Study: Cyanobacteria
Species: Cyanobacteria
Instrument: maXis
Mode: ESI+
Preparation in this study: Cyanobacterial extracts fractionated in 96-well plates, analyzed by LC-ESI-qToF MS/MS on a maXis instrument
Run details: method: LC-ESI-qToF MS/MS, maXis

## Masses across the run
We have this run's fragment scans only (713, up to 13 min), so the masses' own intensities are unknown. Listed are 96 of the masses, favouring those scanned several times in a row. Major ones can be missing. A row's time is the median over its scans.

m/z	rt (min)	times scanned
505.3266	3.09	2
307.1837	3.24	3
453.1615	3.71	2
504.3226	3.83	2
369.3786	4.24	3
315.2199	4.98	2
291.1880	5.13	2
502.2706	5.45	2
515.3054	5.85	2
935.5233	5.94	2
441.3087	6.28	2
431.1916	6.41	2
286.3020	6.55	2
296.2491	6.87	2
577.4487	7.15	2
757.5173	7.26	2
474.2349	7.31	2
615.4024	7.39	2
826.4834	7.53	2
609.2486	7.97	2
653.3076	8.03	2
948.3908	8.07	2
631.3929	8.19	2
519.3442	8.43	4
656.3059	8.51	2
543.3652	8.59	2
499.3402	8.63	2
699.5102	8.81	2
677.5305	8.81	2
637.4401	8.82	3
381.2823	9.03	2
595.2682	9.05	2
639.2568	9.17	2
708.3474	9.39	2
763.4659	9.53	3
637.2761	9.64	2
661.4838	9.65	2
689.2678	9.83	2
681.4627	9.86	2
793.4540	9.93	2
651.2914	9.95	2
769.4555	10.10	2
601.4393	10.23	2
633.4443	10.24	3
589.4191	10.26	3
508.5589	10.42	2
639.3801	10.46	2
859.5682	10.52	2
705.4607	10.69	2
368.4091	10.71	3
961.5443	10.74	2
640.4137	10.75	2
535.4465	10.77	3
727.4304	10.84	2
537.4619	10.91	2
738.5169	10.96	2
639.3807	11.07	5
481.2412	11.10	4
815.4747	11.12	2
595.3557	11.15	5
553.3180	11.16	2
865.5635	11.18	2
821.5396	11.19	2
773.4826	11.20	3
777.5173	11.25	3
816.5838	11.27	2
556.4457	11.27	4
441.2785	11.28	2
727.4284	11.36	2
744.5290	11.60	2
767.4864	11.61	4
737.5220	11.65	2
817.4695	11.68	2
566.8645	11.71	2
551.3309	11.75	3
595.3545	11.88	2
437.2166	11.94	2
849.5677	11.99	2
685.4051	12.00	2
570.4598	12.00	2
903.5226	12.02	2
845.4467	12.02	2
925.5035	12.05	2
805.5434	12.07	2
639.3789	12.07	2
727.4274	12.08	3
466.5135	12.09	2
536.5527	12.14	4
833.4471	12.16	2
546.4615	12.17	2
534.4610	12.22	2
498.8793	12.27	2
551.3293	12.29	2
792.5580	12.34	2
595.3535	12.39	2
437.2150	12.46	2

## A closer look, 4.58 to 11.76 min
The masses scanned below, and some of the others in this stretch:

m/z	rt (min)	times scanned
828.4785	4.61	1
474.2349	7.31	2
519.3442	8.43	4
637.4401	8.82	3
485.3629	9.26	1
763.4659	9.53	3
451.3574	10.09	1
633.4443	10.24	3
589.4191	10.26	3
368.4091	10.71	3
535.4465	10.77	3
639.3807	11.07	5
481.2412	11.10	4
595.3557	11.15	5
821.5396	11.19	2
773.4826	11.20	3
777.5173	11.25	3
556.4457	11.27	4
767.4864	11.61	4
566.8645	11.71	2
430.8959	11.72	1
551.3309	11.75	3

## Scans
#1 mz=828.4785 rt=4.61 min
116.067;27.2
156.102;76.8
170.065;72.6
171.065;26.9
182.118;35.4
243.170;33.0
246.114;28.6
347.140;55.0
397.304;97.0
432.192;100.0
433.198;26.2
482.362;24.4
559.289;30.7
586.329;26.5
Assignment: Ion formula probably C42H70NO15+. (p = 0.56).
Annotated peaks:
  m/z 559.289 C24H47O14+
  m/z 482.362 C31H48NO3+
  m/z 347.140 C26H19O+
  m/z 246.114 C14H16NO3+
  m/z 182.118 C10H16NO2+
  m/z 170.065 C4H12NO6+
  m/z 156.102 C8H14NO2+
Possible structures for C42H69NO15 [M+H]+ (probability):
  josamycin, COC1C(OC(C)=O)CC(=O)OC(C)CC=CC=CC(O)C(C)CC(CC=O)C1OC1OC(C)C(OC2CC(C)(O)C(OC(=O)CC(C)C)C(C)O2)C(N(C)C)C1O: 26%
  not listed: 74%

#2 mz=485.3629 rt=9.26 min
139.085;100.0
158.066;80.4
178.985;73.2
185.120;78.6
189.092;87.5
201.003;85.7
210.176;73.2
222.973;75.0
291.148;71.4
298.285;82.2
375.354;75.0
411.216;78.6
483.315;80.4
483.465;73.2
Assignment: Ion formula probably C29H50NaO4+. This ion alone may not settle the call.

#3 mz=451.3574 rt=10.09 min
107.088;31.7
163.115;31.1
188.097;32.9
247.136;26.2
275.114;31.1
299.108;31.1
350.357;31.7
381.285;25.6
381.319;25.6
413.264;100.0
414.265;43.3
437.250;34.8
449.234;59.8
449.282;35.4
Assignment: Ion formula probably C29H48NaO2+. This ion alone may not settle the call.

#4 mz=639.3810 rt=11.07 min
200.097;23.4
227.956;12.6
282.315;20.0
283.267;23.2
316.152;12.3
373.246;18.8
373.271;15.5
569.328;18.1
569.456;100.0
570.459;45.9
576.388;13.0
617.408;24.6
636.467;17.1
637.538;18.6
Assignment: Ion formula probably C36H56NaO8+. A better scan would help confirm this.

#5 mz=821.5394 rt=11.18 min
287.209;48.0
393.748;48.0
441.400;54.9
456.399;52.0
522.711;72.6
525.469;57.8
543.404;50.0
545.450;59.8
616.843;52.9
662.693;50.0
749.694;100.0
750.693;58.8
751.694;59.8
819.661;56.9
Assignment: Ion formula probably C45H83KO8P+. This ion alone may not settle the call.

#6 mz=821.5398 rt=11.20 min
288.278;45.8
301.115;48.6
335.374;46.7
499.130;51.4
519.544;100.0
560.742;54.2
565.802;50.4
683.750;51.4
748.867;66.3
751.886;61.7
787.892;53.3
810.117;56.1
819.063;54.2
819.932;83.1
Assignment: Ion formula probably C45H83KO8P+. This ion alone may not settle the call.

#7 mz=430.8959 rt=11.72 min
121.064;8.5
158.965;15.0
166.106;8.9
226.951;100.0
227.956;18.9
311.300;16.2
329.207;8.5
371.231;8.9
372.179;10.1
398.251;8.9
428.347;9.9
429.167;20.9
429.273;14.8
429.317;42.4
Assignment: Likely inorganic or metal-containing ion. A better scan would help confirm this. (p = 0.76)

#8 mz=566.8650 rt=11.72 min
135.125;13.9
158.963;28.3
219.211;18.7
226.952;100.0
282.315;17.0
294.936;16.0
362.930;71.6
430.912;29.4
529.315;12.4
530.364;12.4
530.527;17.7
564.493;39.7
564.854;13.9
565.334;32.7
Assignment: Likely inorganic or metal-containing ion. A better scan would help confirm this. (p = 0.56)

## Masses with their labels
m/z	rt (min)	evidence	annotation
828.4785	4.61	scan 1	tentatively C42H70NO15+
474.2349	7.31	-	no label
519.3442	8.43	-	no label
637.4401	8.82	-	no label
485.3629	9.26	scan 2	tentatively C29H50NaO4+
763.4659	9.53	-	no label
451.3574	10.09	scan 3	tentatively C29H48NaO2+
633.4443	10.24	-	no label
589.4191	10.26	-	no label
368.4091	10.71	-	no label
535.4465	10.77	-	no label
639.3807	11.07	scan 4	tentatively C36H56NaO8+
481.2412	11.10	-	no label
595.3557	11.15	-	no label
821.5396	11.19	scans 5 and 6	tentatively C45H83KO8P+, in a PEG-type series, so probably a contaminant
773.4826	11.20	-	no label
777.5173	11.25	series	likely a PEG-type polymer or detergent, one of a series with steps of C2H4O
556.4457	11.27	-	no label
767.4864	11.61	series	likely a PEG-type polymer or detergent, one of a series with steps of C2H4O
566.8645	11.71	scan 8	probably an inorganic or metal-containing ion
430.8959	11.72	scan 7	probably an inorganic or metal-containing ion
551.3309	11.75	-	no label